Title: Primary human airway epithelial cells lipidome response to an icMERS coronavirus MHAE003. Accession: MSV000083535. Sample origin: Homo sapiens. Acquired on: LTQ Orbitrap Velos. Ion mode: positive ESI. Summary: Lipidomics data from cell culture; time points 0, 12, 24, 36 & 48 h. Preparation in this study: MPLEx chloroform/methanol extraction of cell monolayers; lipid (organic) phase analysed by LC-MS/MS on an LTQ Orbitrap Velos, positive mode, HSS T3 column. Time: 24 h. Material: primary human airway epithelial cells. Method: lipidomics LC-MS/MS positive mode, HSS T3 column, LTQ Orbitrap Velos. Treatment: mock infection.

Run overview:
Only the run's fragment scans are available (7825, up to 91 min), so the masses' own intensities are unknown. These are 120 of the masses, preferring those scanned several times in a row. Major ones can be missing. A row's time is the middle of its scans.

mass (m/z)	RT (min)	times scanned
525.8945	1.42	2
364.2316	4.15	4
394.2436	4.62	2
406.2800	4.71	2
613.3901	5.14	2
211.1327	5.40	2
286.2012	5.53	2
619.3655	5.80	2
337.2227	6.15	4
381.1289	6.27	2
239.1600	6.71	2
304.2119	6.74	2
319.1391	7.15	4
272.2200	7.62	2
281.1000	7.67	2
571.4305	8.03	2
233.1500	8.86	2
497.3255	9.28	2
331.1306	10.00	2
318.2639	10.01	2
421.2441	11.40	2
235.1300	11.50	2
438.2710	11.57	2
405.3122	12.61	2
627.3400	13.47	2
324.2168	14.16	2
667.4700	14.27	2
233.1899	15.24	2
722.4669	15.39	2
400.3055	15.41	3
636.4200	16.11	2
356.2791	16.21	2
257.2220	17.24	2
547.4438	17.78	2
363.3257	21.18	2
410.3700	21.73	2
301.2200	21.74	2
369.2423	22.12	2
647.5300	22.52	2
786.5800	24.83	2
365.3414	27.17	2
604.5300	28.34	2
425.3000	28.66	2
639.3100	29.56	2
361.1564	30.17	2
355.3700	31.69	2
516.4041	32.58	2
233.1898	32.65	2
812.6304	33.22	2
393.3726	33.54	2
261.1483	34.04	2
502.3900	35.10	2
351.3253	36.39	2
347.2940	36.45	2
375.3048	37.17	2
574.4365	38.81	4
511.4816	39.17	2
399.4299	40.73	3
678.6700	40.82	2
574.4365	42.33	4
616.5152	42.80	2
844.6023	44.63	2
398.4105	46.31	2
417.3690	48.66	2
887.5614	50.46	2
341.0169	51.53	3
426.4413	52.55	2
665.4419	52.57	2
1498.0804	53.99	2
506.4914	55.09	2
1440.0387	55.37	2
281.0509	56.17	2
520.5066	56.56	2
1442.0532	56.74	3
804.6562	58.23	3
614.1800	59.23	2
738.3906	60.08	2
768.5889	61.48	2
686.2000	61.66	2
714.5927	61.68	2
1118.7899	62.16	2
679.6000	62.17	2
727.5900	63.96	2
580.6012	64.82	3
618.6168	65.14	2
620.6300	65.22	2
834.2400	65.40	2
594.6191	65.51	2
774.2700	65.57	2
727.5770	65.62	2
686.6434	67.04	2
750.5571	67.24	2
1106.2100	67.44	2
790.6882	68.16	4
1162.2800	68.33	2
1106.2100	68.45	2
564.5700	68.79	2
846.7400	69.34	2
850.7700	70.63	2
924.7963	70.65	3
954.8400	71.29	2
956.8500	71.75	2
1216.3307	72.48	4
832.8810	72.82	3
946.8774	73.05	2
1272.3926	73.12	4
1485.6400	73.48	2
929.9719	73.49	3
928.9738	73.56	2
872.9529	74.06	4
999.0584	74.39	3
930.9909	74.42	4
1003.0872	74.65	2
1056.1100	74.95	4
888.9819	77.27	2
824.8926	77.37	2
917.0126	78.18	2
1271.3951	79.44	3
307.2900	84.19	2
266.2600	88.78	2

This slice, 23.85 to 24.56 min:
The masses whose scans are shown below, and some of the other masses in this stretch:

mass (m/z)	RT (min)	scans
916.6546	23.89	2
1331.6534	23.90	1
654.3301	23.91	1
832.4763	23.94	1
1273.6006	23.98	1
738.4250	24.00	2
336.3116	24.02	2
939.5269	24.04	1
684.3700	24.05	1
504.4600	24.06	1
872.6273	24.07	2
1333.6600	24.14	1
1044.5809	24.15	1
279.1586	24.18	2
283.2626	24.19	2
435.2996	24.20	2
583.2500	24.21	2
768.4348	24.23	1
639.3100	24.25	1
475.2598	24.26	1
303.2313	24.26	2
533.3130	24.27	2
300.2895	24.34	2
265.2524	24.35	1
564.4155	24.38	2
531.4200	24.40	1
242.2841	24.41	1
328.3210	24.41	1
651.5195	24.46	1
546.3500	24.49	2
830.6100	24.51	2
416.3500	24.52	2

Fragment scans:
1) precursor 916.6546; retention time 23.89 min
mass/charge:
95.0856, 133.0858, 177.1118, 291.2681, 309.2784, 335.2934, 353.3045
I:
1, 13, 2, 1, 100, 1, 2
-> Tentatively CCCCCCCCC=CCCCCCCCC(=O)OCCOCCOCCOCCOCCOCCOCCOCCOCCOCCOCCOCCOCCOCCO or a related isomer (C46H90O16, [M+NH4]+). A better scan would help confirm this. Estimated probability 0.70.
Annotated peaks:
133.0858 = C6H13O3+
309.2784 = C20H37O2+

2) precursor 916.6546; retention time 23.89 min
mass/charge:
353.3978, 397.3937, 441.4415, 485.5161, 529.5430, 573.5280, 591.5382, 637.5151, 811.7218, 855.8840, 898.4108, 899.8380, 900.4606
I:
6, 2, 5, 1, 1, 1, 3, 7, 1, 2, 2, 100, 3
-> Ion formula probably C46H94NO16+. A better scan would help confirm this. Much of the strong signal is not assigned to this ion.

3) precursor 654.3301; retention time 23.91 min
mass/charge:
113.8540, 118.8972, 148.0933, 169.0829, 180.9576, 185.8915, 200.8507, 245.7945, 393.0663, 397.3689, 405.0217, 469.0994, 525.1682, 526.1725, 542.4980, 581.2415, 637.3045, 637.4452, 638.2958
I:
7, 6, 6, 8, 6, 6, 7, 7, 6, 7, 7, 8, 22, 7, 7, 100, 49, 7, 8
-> Ion formula probably C33H54NO8P2+. The call may need more than this one scan. Estimated probability 0.59.
Chance of each structure for C33H50O8P2 [M+NH4]+:
CC(C)(C)c1ccc(OP2(=O)OCC3(CO2)COP(=O)(Oc2ccc(C(C)(C)C)cc2C(C)(C)C)OC3)c(C(C)(C)C)c1: 30%
something else: 70%
Annotated peaks:
397.3689 = C25H49O3+
581.2415 = C29H43O8P2+
637.3045 = C33H51O8P2+
638.2958 = C32H50NO8P2+

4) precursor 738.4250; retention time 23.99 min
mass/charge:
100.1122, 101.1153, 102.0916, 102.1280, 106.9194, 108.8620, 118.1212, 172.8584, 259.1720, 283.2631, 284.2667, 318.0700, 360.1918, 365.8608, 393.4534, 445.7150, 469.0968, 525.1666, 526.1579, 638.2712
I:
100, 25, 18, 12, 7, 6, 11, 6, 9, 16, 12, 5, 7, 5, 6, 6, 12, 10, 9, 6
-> Small ions: 102.1280 C6H16N+, 100.1122 C6H14N+. No confident formula. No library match.

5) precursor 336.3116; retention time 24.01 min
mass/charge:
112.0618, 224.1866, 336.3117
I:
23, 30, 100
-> Tentatively CC(C)(C)CC(C)(C)Nc1ncnc(NC(C)(C)CC(C)(C)C)n1 (C19H37N5, [M+H]+). Estimated probability 0.51. Likely class: Triazines.
Chance of each structure for C19H37N5 [M+H]+:
CC(C)(C)CC(C)(C)Nc1ncnc(NC(C)(C)CC(C)(C)C)n1: 51%
2-N,4-N-bis(2-ethylhexyl)-1,3,5-triazine-2,4-diamine, CCCCC(CC)CNc1ncnc(NCC(CC)CCCC)n1: 6%
CCC(C)(C)C(C)(C)Nc1ncnc(NC(C)(C)C(C)(C)CC)n1: 3%
something else: 40%
Annotated peaks:
224.1866 = C11H22N5+
336.3117 = C19H38N5+ precursor

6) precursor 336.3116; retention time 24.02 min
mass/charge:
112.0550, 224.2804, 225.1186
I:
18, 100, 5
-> Ion formula C19H38N5+; adduct and structure open. A better scan would help confirm this.

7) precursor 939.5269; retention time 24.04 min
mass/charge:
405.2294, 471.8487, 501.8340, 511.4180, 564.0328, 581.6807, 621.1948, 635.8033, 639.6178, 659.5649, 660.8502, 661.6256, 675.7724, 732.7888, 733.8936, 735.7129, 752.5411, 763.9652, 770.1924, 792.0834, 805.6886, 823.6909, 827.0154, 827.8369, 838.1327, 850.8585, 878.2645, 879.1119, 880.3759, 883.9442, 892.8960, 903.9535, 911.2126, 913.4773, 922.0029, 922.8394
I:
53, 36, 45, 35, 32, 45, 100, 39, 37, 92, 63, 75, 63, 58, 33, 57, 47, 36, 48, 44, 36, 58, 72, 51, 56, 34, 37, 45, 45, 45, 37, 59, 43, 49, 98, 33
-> Ion formula probably C47H80NaO17+.

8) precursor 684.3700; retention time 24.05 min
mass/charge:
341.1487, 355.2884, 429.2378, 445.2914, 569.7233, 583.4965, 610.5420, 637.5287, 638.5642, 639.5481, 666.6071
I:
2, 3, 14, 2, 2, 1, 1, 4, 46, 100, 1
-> Reads as siloxane background ion. A better scan would help confirm this. Estimated probability 0.93.

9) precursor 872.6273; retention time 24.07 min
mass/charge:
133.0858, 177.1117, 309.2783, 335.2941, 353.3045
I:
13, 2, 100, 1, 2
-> Ion C44H90NO15+, likely [M+NH4]+ of C44H86O15; structure open. Estimated probability 0.91.
Chance of each structure for C44H86O15 [M+NH4]+:
CCCCCCCCC=CCCCCCCCC(=O)OCCOCCOCCOCCOCCOCCOCCOCCOCCOCCOCCOCCOCCO (in silico): 20%
something else: 80%
Annotated peaks:
133.0858 = C6H13O3+
309.2783 = C20H37O2+

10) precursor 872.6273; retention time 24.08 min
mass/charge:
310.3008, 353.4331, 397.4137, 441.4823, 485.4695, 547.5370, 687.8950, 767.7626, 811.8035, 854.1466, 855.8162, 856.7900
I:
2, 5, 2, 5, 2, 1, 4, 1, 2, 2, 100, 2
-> Ion formula C44H90NO15+; adduct and structure open. A better scan would help confirm this. Much of the strong signal is not assigned to this ion.

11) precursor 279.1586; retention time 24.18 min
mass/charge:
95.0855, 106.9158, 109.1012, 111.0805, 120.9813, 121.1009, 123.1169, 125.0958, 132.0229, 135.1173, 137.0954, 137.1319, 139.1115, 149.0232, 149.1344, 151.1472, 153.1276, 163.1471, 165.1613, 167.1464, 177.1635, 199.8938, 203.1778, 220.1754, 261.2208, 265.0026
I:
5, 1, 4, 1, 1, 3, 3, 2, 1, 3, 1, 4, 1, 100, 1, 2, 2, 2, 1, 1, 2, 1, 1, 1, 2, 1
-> Level 3: C16H22O4 | [M+H]+ | Dibutyl phthalate or isomer | c1(C(=O)OCCCC)ccccc1C(=O)OCCCC.
Annotated peaks:
95.0855 = C7H11+
109.1012 = C8H13+
121.1009 = C9H13+
123.1169 = C9H15+
125.0958 = C8H13O+
135.1173 = C10H15+
137.0954 = C9H13O+
137.1319 = C10H17+
139.1115 = C9H15O+
149.0232 = C8H5O3+
153.1276 = C10H17O+

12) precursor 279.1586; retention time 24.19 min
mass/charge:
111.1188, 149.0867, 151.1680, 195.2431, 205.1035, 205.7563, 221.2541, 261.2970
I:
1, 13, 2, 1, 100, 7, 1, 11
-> Ion formula C16H23O4+; adduct and structure open. A better scan would help confirm this. Much of the strong signal is not assigned to this ion.

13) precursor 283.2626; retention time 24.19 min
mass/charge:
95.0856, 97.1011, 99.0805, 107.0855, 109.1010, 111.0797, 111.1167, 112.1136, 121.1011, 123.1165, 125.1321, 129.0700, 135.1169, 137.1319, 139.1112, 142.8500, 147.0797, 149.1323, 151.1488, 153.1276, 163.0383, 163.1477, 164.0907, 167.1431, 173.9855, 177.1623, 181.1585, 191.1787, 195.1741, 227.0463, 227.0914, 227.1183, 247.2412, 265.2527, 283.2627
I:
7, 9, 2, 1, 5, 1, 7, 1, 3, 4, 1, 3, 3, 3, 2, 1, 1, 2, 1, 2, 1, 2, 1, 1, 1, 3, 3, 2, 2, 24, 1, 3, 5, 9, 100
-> Ion C18H35O2+, likely [M+H]+ of C18H34O2; structure open. Estimated probability 0.74.
Annotated peaks:
95.0856 = C7H11+
97.1011 = C7H13+
99.0805 = C6H11O+
107.0855 = C8H11+
109.1010 = C8H13+
111.0797 = C7H11O+
111.1167 = C8H15+
121.1011 = C9H13+
123.1165 = C9H15+
125.1321 = C9H17+
135.1169 = C10H15+
137.1319 = C10H17+
139.1112 = C9H15O+
149.1323 = C11H17+
151.1488 = C11H19+
153.1276 = C10H17O+
167.1431 = C11H19O+
181.1585 = C12H21O+
195.1741 = C13H23O+
247.2412 = C18H31+
265.2527 = C18H33O+
283.2627 = C18H35O2+ precursor

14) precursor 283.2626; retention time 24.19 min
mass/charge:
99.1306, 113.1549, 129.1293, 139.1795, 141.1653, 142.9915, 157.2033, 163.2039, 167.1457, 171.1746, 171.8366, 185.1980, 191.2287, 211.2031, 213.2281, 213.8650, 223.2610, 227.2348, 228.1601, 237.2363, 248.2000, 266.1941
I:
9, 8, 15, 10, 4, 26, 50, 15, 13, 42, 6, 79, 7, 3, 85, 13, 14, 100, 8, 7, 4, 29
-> Ion formula probably C18H35O2+. Much of the strong signal is not assigned to this ion.

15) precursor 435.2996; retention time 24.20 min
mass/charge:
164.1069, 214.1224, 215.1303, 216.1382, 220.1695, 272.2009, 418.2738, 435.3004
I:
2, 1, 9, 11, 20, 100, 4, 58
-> Ion C28H39N2O2+, likely [M+H]+ of C28H38N2O2; structure open. Estimated probability 0.89.
Annotated peaks:
216.1382 = C14H18NO+
220.1695 = C14H22NO+
272.2009 = C18H26NO+
435.3004 = C28H39N2O2+ precursor

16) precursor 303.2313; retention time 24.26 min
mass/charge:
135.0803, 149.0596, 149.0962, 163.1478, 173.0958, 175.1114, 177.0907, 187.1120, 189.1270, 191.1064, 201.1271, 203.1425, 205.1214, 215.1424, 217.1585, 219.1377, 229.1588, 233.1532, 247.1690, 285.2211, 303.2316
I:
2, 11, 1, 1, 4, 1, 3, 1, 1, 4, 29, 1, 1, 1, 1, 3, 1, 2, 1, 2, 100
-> Ion formula C20H31O2+; adduct and structure open. Estimated probability 0.99.
Annotated peaks:
135.0803 = C9H11O+
149.0596 = C9H9O2+
173.0958 = C12H13O+
177.0907 = C11H13O2+
191.1064 = C12H15O2+
201.1271 = C14H17O+
217.1585 = C15H21O+
219.1377 = C14H19O2+
233.1532 = C15H21O2+
285.2211 = C20H29O+
303.2316 = C20H31O2+ precursor

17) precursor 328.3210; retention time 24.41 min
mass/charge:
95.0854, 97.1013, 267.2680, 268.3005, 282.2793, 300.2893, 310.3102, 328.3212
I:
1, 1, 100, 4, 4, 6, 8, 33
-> Ion formula C20H42NO2+; adduct and structure open. Estimated probability 1.00.
Annotated peaks:
267.2680 = C18H35O+
300.2893 = C18H38NO2+
310.3102 = C20H40NO+
328.3212 = C20H42NO2+ precursor

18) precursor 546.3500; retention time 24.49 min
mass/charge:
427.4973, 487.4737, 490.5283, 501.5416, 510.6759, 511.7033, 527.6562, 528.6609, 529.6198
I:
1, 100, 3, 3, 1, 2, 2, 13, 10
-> Ion formula C26H54NNaO7P+; adduct and structure open. A better scan would help confirm this. Much of the strong signal is not assigned to this ion.

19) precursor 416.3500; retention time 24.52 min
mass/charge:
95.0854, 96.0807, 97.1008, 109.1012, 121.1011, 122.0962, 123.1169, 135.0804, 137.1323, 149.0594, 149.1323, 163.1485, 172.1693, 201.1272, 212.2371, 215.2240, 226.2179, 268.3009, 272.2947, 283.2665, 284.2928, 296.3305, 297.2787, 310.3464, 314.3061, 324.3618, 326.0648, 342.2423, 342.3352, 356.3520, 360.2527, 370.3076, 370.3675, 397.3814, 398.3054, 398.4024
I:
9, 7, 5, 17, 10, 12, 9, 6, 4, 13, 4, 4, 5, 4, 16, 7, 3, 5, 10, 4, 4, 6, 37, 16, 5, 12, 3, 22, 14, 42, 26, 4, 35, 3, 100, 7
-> Small ions: 123.1169 C9H15+, 122.0962 C8H12N+, 121.1011 C9H13+, 109.1012 C8H13+, 96.0807 C6H10N+, 95.0854 C7H11+. No confident formula. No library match.

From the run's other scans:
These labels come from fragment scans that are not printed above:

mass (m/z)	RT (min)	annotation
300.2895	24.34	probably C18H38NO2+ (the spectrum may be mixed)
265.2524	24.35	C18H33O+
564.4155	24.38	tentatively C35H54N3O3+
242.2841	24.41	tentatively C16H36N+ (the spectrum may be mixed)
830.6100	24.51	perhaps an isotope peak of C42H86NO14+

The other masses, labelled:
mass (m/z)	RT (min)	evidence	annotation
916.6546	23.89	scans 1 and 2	tentatively CCCCCCCCC=CCCCCCCCC(=O)OCCOCCOCCOCCOCCOCCOCCOCCOCCOCCOCCOCCOCCOCCO or an isomer, C46H90O16 [M+NH4]+, usually a lab contaminant
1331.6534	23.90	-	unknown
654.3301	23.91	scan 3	tentatively C33H54NO8P2+
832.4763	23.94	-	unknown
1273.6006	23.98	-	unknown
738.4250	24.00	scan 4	unknown
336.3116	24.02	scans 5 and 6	tentatively CC(C)(C)CC(C)(C)Nc1ncnc(NC(C)(C)CC(C)(C)C)n1, C19H37N5 [M+H]+, usually a lab contaminant
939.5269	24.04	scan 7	tentatively C47H80NaO17+
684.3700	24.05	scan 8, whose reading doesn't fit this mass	unknown
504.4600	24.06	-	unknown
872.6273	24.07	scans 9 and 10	probably C44H86O15 [M+NH4]+
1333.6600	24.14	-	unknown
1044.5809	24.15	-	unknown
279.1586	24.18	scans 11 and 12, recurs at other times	tentatively Dibutyl phthalate or an isomer, C16H22O4 [M+H]+, usually a lab contaminant (perhaps background, or a peak's tail)
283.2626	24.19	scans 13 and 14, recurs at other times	probably C18H34O2 [M+H]+ (perhaps background, or a peak's tail)
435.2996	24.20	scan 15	probably C28H38N2O2 [M+H]+
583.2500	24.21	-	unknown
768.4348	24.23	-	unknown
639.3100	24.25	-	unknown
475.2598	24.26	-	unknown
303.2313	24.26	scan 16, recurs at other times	C20H31O2+ (perhaps background, or a peak's tail)
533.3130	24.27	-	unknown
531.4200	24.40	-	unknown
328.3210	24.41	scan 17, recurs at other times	C20H42NO2+ (perhaps background, or a peak's tail)
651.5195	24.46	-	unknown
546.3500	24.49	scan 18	probably C26H54NNaO7P+ (the spectrum may be mixed)
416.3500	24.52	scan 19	unknown